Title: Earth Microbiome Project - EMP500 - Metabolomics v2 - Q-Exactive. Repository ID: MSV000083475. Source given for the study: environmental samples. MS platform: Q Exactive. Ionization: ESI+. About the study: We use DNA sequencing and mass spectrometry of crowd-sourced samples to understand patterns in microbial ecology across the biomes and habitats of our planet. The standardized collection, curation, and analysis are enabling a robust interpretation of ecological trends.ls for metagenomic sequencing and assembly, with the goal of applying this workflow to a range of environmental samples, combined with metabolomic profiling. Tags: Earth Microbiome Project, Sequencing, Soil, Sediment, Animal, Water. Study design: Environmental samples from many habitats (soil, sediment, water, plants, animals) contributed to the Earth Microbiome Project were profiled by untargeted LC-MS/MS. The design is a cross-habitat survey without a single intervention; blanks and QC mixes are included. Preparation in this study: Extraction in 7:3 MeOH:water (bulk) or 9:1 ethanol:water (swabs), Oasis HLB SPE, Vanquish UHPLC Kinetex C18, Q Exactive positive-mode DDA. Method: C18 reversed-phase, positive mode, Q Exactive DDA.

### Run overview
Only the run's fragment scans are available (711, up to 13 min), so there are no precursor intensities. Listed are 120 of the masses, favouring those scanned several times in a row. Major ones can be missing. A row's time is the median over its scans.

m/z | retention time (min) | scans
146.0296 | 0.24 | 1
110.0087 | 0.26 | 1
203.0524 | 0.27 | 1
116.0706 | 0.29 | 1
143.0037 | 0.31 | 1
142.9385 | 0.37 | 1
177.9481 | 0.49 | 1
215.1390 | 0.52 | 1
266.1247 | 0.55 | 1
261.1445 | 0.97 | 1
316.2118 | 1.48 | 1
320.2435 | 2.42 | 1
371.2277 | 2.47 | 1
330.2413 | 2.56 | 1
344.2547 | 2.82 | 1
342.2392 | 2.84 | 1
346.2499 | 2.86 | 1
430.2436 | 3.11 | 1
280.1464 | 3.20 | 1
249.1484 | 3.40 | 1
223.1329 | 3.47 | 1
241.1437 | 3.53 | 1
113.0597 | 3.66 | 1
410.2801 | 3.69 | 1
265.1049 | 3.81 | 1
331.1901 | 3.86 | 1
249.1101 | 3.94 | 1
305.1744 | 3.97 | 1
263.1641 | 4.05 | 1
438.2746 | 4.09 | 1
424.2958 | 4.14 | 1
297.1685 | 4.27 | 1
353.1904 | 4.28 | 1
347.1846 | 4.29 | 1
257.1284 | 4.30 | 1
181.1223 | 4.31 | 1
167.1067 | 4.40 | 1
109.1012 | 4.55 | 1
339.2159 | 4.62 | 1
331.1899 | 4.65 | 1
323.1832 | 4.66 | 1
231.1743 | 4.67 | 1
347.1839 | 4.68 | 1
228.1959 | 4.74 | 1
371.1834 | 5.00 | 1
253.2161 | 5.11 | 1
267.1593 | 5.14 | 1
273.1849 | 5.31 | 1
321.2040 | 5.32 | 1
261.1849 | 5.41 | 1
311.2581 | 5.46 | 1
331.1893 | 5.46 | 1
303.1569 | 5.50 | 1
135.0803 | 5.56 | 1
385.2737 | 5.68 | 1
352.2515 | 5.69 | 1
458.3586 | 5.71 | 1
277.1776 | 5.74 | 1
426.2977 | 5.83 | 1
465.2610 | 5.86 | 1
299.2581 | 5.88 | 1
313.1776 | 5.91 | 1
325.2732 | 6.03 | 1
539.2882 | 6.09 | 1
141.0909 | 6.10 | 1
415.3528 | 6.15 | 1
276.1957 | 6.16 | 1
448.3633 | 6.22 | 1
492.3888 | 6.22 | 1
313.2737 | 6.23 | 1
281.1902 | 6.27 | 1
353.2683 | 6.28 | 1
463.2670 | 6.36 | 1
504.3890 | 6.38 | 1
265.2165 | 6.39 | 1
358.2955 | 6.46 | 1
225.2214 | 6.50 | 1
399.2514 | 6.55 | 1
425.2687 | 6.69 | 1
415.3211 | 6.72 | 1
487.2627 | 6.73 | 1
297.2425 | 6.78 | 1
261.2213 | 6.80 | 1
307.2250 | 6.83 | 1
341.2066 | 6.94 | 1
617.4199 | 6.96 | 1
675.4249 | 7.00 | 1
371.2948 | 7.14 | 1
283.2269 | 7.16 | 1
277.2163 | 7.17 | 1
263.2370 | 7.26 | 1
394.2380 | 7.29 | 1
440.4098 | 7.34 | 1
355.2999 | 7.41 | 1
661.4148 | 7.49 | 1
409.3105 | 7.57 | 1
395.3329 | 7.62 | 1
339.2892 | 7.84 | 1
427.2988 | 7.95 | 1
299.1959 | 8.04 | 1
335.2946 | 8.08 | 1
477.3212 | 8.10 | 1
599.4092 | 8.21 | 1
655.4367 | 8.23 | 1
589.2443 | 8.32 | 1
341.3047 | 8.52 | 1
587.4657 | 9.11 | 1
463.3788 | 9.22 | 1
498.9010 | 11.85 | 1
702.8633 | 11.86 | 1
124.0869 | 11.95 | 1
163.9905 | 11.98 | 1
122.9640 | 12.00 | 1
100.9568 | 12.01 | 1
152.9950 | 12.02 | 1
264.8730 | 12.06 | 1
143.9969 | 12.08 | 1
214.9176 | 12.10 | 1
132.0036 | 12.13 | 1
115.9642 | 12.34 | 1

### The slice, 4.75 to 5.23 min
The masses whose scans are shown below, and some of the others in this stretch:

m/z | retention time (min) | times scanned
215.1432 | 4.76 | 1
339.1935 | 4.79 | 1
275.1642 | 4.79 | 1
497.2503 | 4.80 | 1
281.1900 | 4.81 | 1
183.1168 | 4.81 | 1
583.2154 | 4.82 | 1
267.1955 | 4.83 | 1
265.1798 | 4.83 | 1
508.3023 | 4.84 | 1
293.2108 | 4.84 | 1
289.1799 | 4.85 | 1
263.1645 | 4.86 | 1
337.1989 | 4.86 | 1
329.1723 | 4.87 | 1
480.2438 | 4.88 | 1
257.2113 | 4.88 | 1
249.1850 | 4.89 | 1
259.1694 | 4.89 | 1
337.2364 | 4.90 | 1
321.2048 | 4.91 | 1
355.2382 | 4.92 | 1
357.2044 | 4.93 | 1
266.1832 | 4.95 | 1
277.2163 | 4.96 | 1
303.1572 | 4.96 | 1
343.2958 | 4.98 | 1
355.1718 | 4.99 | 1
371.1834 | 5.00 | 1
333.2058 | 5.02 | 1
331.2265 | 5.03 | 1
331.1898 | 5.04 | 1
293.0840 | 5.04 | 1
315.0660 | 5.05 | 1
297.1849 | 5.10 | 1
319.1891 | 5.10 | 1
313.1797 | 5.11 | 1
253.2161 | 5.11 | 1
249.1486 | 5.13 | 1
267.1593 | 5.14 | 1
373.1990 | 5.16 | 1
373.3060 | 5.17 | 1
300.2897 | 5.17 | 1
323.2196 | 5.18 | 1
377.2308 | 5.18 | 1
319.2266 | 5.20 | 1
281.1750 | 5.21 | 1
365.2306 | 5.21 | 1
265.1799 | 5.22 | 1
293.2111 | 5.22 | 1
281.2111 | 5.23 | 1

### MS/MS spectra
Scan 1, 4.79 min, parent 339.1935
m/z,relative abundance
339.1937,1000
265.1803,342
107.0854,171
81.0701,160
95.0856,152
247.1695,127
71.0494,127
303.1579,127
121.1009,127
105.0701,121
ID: Ion C20H28NaO3+, likely [M+Na]+ of C20H28O3; structure open.
Assigned peaks: 339.1937 = C20H28NaO3+ precursor; 265.1803 = C16H25O3+ (loss of C4H3Na); 247.1695 = C16H23O2+ (loss of C4H5NaO); 107.0854 = C8H11+; 105.0701 = C8H9+; 95.0856 = C7H11+; 81.0701 = C6H9+; 71.0494 = C4H7O+

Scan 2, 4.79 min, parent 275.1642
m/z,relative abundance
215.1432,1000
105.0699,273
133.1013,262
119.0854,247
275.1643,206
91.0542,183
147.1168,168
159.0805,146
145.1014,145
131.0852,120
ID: Ion formula C17H23O3+; adduct and structure open.
Assigned peaks: 275.1643 = C17H23O3+ precursor; 215.1432 = C15H19O+ (loss of C2H4O2); 159.0805 = C11H11O+; 147.1168 = C11H15+; 145.1014 = C11H13+; 133.1013 = C10H13+; 131.0852 = C10H11+; 119.0854 = C9H11+; 105.0699 = C8H9+; 91.0542 = C7H7+

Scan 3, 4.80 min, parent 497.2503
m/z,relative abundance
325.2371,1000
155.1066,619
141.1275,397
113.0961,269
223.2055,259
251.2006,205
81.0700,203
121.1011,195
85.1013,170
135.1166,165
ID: Tentatively the lipid LPG 16:2;O (C22H41O10P, [M+H]+).
Assigned peaks: 325.2371 = C19H33O4+; 251.2006 = C16H27O2+; 223.2055 = C15H27O+; 155.1066 = C9H15O2+; 141.1275 = C9H17O+; 135.1166 = C10H15+; 113.0961 = C7H13O+; 85.1013 = C6H13+; 81.0700 = C6H9+

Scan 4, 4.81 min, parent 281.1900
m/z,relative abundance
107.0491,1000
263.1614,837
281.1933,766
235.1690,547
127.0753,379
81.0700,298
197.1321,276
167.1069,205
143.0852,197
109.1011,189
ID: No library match. No formula scored well. Small ions: 143.0852 C11H11+, 109.1011 C8H13+, 107.0491 C7H7O+, 81.0700 C6H9+.

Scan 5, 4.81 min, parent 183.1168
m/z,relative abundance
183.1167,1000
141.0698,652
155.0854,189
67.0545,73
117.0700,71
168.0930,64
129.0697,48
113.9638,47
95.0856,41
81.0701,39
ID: Ion formula C14H15+; adduct and structure open.
Assigned peaks: 183.1167 = C14H15+ precursor; 155.0854 = C12H11+ (loss of C2H4); 141.0698 = C11H9+ (loss of C3H6); 129.0697 = C10H9+ (loss of C4H6); 117.0700 = C9H9+ (loss of C5H6); 95.0856 = C7H11+ (loss of C7H4); 81.0701 = C6H9+; 67.0545 = C5H7+

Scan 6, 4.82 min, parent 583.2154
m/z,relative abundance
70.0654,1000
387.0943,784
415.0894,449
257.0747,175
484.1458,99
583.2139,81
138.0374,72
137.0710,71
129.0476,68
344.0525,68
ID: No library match. No formula scored well. Small ions: 137.0710 C7H9N2O+, 70.0654 C4H8N+. Often a marker: 70.0654 (proline immonium); isomers are possible.

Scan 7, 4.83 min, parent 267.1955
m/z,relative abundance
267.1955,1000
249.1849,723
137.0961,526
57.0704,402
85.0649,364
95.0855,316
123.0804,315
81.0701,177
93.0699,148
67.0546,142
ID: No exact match. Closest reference: FA 18:2;O3 ([M+H-2H2O]+ 293.2111), shifted by -26.0157 (-C2H2). That gives C16H27O3+. Treat the relationship as a lead only.
Assigned peaks: 267.1955 = C16H27O3+ precursor; 249.1849 = C16H25O2+ (loss of H2O); 137.0961 = C9H13O+; 123.0804 = C8H11O+; 95.0855 = C7H11+; 93.0699 = C7H9+; 81.0701 = C6H9+; 67.0546 = C5H7+; 57.0704 = C4H9+

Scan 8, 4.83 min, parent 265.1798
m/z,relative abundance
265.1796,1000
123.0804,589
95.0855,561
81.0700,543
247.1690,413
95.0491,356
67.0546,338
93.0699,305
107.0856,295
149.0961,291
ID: Ion formula C16H25O3+; adduct and structure open.
Assigned peaks: 265.1796 = C16H25O3+ precursor; 247.1690 = C16H23O2+ (loss of H2O); 149.0961 = C10H13O+; 123.0804 = C8H11O+; 107.0856 = C8H11+; 95.0855 = C7H11+; 95.0491 = C6H7O+; 93.0699 = C7H9+; 81.0700 = C6H9+; 67.0546 = C5H7+

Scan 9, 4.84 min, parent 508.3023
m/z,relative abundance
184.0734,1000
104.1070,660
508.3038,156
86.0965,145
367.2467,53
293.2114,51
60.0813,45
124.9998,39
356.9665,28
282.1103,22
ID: Ion C24H47NO8P+, likely [M+H]+ of C24H46NO8P; structure open. Class: Glycerophospholipids.
Assigned peaks: 508.3038 = C24H47NO8P+ precursor; 293.2114 = C18H29O3+; 184.0734 = C5H15NO4P+; 104.1070 = C5H14NO+; 86.0965 = C5H12N+; 60.0813 = C3H10N+

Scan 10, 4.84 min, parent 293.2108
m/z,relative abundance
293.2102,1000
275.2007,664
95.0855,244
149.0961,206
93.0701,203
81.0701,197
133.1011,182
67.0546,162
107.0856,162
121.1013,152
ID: Ion formula C18H29O3+; adduct and structure open. Class: Fatty Acyls.
Assigned peaks: 293.2102 = C18H29O3+ precursor; 275.2007 = C18H27O2+ (loss of H2O); 149.0961 = C10H13O+; 133.1011 = C10H13+; 107.0856 = C8H11+; 95.0855 = C7H11+; 93.0701 = C7H9+; 81.0701 = C6H9+; 67.0546 = C5H7+

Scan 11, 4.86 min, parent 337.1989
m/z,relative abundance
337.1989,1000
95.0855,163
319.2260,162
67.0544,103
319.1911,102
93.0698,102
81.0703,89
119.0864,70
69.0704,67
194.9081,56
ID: Best ion formula, uncertain: C17H30NaO5+. Another ion of the same compound would help confirm this.
Assigned peaks: 337.1989 = C17H30NaO5+ precursor; 119.0864 = C9H11+; 95.0855 = C7H11+; 93.0698 = C7H9+; 81.0703 = C6H9+; 69.0704 = C5H9+; 67.0544 = C5H7+

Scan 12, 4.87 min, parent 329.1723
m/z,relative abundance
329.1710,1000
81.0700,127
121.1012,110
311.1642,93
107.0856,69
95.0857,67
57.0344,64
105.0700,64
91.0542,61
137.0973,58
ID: Ion formula C18H26NaO4+; adduct and structure open. Another ion of the same compound would help confirm this.
Assigned peaks: 329.1710 = C18H26NaO4+ precursor; 107.0856 = C8H11+; 105.0700 = C8H9+; 95.0857 = C7H11+; 91.0542 = C7H7+; 81.0700 = C6H9+; 57.0344 = C3H5O+

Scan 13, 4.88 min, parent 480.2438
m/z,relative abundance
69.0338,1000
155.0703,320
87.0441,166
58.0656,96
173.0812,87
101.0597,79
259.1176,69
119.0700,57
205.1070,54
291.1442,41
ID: Ion formula C21H38NO11+; adduct and structure open.
Assigned peaks: 291.1442 = C13H23O7+; 259.1176 = C12H19O6+; 205.1070 = C9H17O5+; 173.0812 = C8H13O4+; 155.0703 = C8H11O3+; 119.0700 = C5H11O3+; 101.0597 = C5H9O2+; 87.0441 = C4H7O2+; 69.0338 = C4H5O+

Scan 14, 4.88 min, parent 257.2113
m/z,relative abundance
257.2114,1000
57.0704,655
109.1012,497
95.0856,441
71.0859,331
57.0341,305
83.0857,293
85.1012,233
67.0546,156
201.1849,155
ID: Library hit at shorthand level: MG 12:0 | C15H30O4 | [M+H-H2O]+.
Assigned peaks: 257.2114 = C15H29O3+ precursor; 201.1849 = C12H25O2+ (loss of C3H4O); 109.1012 = C8H13+; 95.0856 = C7H11+; 85.1012 = C6H13+; 83.0857 = C6H11+; 71.0859 = C5H11+; 67.0546 = C5H7+; 57.0704 = C4H9+; 57.0341 = C3H5O+

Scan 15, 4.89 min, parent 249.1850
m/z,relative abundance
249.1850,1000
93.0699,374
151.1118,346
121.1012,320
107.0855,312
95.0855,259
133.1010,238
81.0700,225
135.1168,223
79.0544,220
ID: Level 3: related to FA 18:4, with -C2H4 (-28.0313 Da). So [M+H]+ of C16H24O2. Most simply C2H4 fewer (chain two carbons shorter), position undetermined. The formula is firmer than the structure.
Assigned peaks: 249.1850 = C16H25O2+ precursor; 151.1118 = C10H15O+ (loss of C6H10O); 135.1168 = C10H15+; 133.1010 = C10H13+; 107.0855 = C8H11+; 95.0855 = C7H11+; 93.0699 = C7H9+; 81.0700 = C6H9+; 79.0544 = C6H7+

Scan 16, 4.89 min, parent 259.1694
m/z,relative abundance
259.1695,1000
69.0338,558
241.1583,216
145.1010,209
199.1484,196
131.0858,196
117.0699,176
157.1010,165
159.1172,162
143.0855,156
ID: Ion formula C17H23O2+; adduct and structure open.
Assigned peaks: 259.1695 = C17H23O2+ precursor; 241.1583 = C17H21O+ (loss of H2O); 199.1484 = C15H19+ (loss of C2H4O2); 159.1172 = C12H15+; 157.1010 = C12H13+; 145.1010 = C11H13+; 143.0855 = C11H11+; 131.0858 = C10H11+; 117.0699 = C9H9+; 69.0338 = C4H5O+

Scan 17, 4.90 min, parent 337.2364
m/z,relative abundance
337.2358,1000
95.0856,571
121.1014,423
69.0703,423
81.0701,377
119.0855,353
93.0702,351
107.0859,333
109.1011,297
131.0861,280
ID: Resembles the [M+H]+ spectrum of Grindelic acid (CC1=CCC2C(C)(C)CCCC2(C)C12CCC(C)(CC(=O)O)O2, m/z 321.2424); the precursor differs by +O. Ion C20H33O4+, neutral C20H32O4. Treat the relationship as a lead only.
Assigned peaks: 337.2358 = C20H33O4+ precursor; 131.0861 = C10H11+; 119.0855 = C9H11+; 109.1011 = C8H13+; 107.0859 = C8H11+; 95.0856 = C7H11+; 93.0702 = C7H9+; 81.0701 = C6H9+; 69.0703 = C5H9+

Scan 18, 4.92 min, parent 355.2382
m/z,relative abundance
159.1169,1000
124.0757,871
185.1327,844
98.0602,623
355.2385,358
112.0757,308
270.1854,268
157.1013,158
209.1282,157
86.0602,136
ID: Best ion formula, uncertain: C22H31N2O2+. This scan alone may not settle the call.
Assigned peaks: 355.2385 = C22H31N2O2+ precursor; 270.1854 = C18H24NO+ (loss of C4H7NO); 209.1282 = C11H17N2O2+; 185.1327 = C14H17+; 159.1169 = C12H15+; 157.1013 = C12H13+; 124.0757 = C7H10NO+; 112.0757 = C6H10NO+; 98.0602 = C5H8NO+; 86.0602 = C4H8NO+

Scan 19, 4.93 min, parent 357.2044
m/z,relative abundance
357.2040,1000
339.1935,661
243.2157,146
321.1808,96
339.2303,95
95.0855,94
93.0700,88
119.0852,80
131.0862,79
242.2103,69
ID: Best ion formula, uncertain: C20H30NaO4+. Another ion of the same compound would help confirm this.
Assigned peaks: 357.2040 = C20H30NaO4+ precursor; 339.1935 = C20H28NaO3+ (loss of H2O); 131.0862 = C10H11+; 119.0852 = C9H11+; 95.0855 = C7H11+; 93.0700 = C7H9+

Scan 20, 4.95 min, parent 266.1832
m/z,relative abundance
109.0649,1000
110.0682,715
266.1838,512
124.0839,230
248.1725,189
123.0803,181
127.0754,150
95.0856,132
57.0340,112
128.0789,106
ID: Best ion formula, uncertain: C16H25O3+. The selected precursor is its M+1 isotope peak.

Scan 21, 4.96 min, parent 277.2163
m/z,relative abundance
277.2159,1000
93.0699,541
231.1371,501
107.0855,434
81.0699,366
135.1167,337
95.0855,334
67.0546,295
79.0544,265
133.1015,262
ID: Ion formula C18H29O2+; adduct and structure open.
Assigned peaks: 277.2159 = C18H29O2+ precursor; 135.1167 = C10H15+; 133.1015 = C10H13+; 107.0855 = C8H11+; 95.0855 = C7H11+; 93.0699 = C7H9+; 81.0699 = C6H9+; 79.0544 = C6H7+; 67.0546 = C5H7+

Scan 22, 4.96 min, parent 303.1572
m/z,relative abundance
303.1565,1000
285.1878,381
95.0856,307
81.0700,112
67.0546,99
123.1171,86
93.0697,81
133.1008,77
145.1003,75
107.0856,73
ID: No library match. No formula scored well. Small ions: 133.1008 C10H13+, 123.1171 C9H15+, 107.0856 C8H11+, 95.0856 C7H11+, 93.0697 C7H9+, 81.0700 C6H9+, 67.0546 C5H7+.

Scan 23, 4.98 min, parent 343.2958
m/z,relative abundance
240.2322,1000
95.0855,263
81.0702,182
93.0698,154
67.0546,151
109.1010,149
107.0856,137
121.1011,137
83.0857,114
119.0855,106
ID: Ion formula C19H39N2O3+; adduct and structure open.
Assigned peaks: 240.2322 = C15H30NO+; 119.0855 = C9H11+; 109.1010 = C8H13+; 107.0856 = C8H11+; 95.0855 = C7H11+; 93.0698 = C7H9+; 83.0857 = C6H11+; 81.0702 = C6H9+; 67.0546 = C5H7+

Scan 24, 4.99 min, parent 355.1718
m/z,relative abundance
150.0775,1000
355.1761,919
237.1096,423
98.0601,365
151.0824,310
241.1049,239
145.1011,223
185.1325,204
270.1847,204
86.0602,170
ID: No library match. No formula scored well. Small ions: 150.0775 C6H8N5+, 145.1011 C11H13+, 98.0601 C5H8NO+, 86.0602 C4H8NO+.

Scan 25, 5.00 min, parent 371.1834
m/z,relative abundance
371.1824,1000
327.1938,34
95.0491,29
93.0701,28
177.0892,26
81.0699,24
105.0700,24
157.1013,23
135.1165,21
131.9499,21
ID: Best ion formula, uncertain: C20H28NaO5+.
Assigned peaks: 371.1824 = C20H28NaO5+ precursor; 327.1938 = C19H28NaO3+ (loss of CO2); 177.0892 = C9H14NaO2+; 157.1013 = C12H13+; 135.1165 = C10H15+; 105.0700 = C8H9+; 95.0491 = C6H7O+; 93.0701 = C7H9+; 81.0699 = C6H9+

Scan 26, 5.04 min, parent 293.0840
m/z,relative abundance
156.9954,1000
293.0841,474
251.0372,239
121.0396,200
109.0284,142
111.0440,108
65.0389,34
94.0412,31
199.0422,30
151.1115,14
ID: 4-((4-Isopropoxyphenyl)sulfonyl)phenol, CC(C)Oc1ccc(S(=O)(=O)c2ccc(O)cc2)cc1; C15H16O4S, [M+H]+. No standard was run.
Assigned peaks: 293.0841 = C15H17O4S+ precursor; 251.0372 = C12H11O4S+ (loss of C3H6); 156.9954 = C6H5O3S+; 111.0440 = C6H7O2+; 109.0284 = C6H5O2+
Possible structures for C15H16O4S [M+H]+ (probability): 4-((4-Isopropoxyphenyl)sulfonyl)phenol, CC(C)Oc1ccc(S(=O)(=O)c2ccc(O)cc2)cc1 (0.91); something else (0.09)

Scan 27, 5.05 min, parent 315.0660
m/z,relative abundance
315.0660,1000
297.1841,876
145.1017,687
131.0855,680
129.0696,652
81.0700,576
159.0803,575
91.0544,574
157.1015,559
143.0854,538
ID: Comes out with scan 26, and together they fit one molecule, C15H16O4S, as [M+H]+ there and [M+Na]+ here. That would make the ion C15H16NaO4S+.
Assigned peaks: 315.0660 = C15H16NaO4S+ precursor; 159.0803 = C11H11O+; 157.1015 = C12H13+; 145.1017 = C11H13+; 143.0854 = C11H11+; 131.0855 = C10H11+; 129.0696 = C10H9+; 91.0544 = C7H7+; 81.0700 = C6H9+

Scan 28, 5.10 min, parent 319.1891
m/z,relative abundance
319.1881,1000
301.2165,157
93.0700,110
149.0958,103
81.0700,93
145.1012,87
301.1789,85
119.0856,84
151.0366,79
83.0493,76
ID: Best ion formula, uncertain: C17H28NaO4+. Another ion of the same compound would help confirm this.
Assigned peaks: 319.1881 = C17H28NaO4+ precursor; 151.0366 = C6H8NaO3+; 149.0958 = C10H13O+; 145.1012 = C11H13+; 119.0856 = C9H11+; 93.0700 = C7H9+; 83.0493 = C5H7O+; 81.0700 = C6H9+

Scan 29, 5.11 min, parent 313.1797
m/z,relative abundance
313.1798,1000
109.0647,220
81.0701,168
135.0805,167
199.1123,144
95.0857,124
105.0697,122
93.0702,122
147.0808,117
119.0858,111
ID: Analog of norethindrone (C#CC1(O)CCC2C3CC=C4CC(=O)CCC4C3CCC21C); mass difference +13.9793, +O -H2. Ion C20H25O3+, neutral C20H24O3. The formula is firmer than the structure.
Assigned peaks: 313.1798 = C20H25O3+ precursor; 199.1123 = C14H15O+; 147.0808 = C10H11O+; 135.0805 = C9H11O+; 119.0858 = C9H11+; 109.0647 = C7H9O+; 105.0697 = C8H9+; 95.0857 = C7H11+; 93.0702 = C7H9+; 81.0701 = C6H9+

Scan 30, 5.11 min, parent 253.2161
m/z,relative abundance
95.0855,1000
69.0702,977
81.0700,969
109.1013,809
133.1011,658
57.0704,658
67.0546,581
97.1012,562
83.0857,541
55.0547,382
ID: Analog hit: 16-hydroxypalmitic acid | O=C(O)CCCCCCCCCCCCCCCO | [M+H-H2O]+ | delta -2.0157 | -H2. Ion formula C16H29O2+. The scaffold is a hypothesis.
Assigned peaks: 133.1011 = C10H13+; 109.1013 = C8H13+; 97.1012 = C7H13+; 95.0855 = C7H11+; 83.0857 = C6H11+; 81.0700 = C6H9+; 69.0702 = C5H9+; 67.0546 = C5H7+; 57.0704 = C4H9+; 55.0547 = C4H7+

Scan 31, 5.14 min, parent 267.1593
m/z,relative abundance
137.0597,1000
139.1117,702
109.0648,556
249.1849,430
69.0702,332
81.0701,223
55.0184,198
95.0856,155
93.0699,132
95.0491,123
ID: Ion formula C15H23O4+; adduct and structure open.
Assigned peaks: 139.1117 = C9H15O+; 137.0597 = C8H9O2+; 109.0648 = C7H9O+; 95.0856 = C7H11+; 95.0491 = C6H7O+; 93.0699 = C7H9+; 81.0701 = C6H9+; 69.0702 = C5H9+; 55.0184 = C3H3O+

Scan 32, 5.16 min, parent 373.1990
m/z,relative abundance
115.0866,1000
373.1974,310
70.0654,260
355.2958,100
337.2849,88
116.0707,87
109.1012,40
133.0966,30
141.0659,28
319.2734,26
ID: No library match. Tentative formulas, best first: C18H25N6O3+, score 0.25. Small ions: 116.0707 C5H10NO2+, 115.0866 C5H11N2O+, 70.0654 C4H8N+. Often a marker: 70.0654 (proline immonium); isomers are possible.

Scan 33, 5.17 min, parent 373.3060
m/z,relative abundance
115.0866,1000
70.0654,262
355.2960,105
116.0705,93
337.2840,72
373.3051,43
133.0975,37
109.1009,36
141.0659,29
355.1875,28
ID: Ion C20H41N2O4+, likely [M+H]+ of C20H40N2O4; structure open.
Assigned peaks: 373.3051 = C20H41N2O4+ precursor; 355.2960 = C20H39N2O3+ (loss of H2O); 116.0705 = C5H10NO2+; 115.0866 = C5H11N2O+; 70.0654 = C4H8N+

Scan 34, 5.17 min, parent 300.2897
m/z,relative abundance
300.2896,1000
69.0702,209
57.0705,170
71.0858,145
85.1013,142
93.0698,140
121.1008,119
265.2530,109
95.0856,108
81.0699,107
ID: Ion formula C18H38NO2+; adduct and structure open.
Assigned peaks: 300.2896 = C18H38NO2+ precursor; 265.2530 = C18H33O+ (loss of H2O + NH3); 95.0856 = C7H11+; 93.0698 = C7H9+; 85.1013 = C6H13+; 81.0699 = C6H9+; 71.0858 = C5H11+; 69.0702 = C5H9+; 57.0705 = C4H9+

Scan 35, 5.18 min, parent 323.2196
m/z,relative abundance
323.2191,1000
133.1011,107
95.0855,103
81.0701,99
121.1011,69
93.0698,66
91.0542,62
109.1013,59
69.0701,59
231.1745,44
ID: Best ion formula, uncertain: C17H32NaO4+. This spectrum alone may not be enough to confirm it.
Assigned peaks: 323.2191 = C17H32NaO4+ precursor; 231.1745 = C16H23O+; 133.1011 = C10H13+; 109.1013 = C8H13+; 95.0855 = C7H11+; 93.0698 = C7H9+; 91.0542 = C7H7+; 81.0701 = C6H9+; 69.0701 = C5H9+

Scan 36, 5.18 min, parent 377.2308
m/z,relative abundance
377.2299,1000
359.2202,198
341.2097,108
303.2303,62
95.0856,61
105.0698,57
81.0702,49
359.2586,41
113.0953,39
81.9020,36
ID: Best ion formula, uncertain: C20H34NaO5+. This scan alone may not settle the call.
Assigned peaks: 377.2299 = C20H34NaO5+ precursor; 359.2202 = C20H32NaO4+ (loss of H2O); 303.2303 = C18H32NaO2+ (loss of C2H2O3); 113.0953 = C7H13O+; 105.0698 = C8H9+; 95.0856 = C7H11+; 81.0702 = C6H9+

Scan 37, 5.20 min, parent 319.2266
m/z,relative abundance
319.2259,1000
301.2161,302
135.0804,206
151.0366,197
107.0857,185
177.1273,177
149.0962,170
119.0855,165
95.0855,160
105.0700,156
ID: Ion formula C20H31O3+; adduct and structure open.
Assigned peaks: 319.2259 = C20H31O3+ precursor; 301.2161 = C20H29O2+ (loss of H2O); 177.1273 = C12H17O+; 149.0962 = C10H13O+; 135.0804 = C9H11O+; 119.0855 = C9H11+; 107.0857 = C8H11+; 105.0700 = C8H9+; 95.0855 = C7H11+

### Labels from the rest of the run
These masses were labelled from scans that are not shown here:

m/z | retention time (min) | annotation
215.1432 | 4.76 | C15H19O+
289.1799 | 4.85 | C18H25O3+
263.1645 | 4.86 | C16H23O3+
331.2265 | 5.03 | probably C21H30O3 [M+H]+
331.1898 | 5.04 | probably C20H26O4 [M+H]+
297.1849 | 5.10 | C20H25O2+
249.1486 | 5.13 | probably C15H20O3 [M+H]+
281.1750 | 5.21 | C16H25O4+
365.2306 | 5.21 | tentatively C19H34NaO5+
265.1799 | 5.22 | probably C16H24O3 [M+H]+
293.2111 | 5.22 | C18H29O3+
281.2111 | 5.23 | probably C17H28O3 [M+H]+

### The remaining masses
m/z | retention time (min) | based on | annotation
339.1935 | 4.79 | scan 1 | probably C20H28O3 [M+Na]+
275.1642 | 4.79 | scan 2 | C17H23O3+
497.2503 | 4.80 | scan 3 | tentatively LPG 16:2;O, C22H41O10P [M+H]+
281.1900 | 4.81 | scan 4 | unknown
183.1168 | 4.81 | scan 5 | C14H15+
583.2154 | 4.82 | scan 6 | unknown
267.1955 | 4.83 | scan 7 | C16H27O3+
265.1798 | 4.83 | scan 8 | C16H25O3+
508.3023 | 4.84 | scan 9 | probably C24H46NO8P [M+H]+
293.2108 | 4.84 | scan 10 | C18H29O3+
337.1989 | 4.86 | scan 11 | tentatively C17H30NaO5+
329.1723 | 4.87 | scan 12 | probably C18H26NaO4+
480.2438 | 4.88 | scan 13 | C21H38NO11+
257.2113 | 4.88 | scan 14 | putatively MG 12:0, C15H30O4 [M+H-H2O]+
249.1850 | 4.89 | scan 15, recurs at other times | probably C16H24O2 [M+H]+ (perhaps background, or a peak's tail)
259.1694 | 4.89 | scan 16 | C17H23O2+
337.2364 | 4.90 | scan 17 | probably C20H32O4 [M+H]+
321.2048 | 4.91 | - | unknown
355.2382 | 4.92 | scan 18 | tentatively C22H31N2O2+
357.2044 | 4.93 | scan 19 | tentatively C20H30NaO4+
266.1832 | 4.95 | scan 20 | perhaps an isotope peak of C16H25O3+
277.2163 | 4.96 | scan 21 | C18H29O2+
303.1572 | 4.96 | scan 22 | unknown
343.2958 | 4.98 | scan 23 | C19H39N2O3+
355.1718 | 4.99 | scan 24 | unknown
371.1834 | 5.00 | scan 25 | tentatively C20H28NaO5+
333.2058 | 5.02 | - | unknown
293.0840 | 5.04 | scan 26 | 4-((4-Isopropoxyphenyl)sulfonyl)phenol, C15H16O4S [M+H]+, usually a lab contaminant
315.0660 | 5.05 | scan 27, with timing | probably [M+Na]+ of the molecule that gives 293.0840 (4-((4-Isopropoxyphenyl)sulfonyl)phenol), usually a lab contaminant
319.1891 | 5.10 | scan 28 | tentatively C17H28NaO4+
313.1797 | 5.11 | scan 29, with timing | probably [M+H-H2O]+ of the molecule that gives 331.1898 (C20H26O4)
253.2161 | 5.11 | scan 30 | C16H29O2+
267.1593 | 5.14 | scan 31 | C15H23O4+
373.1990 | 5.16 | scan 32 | unknown
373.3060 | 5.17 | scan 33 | probably C20H40N2O4 [M+H]+
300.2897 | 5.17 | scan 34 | C18H38NO2+
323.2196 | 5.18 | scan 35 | tentatively C17H32NaO4+
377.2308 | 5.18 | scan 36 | tentatively C20H34NaO5+
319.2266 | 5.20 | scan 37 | C20H31O3+

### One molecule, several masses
- At 5.04 min, 2 masses probably come from one molecule, C20H26O4: 331.1898 [M+H]+ and 313.1797 [M+H-H2O]+.
- At 5.04 min, 2 masses probably come from one molecule, 4-((4-Isopropoxyphenyl)sulfonyl)phenol (C15H16O4S), usually a lab contaminant: 293.0840 [M+H]+ and 315.0660 [M+Na]+.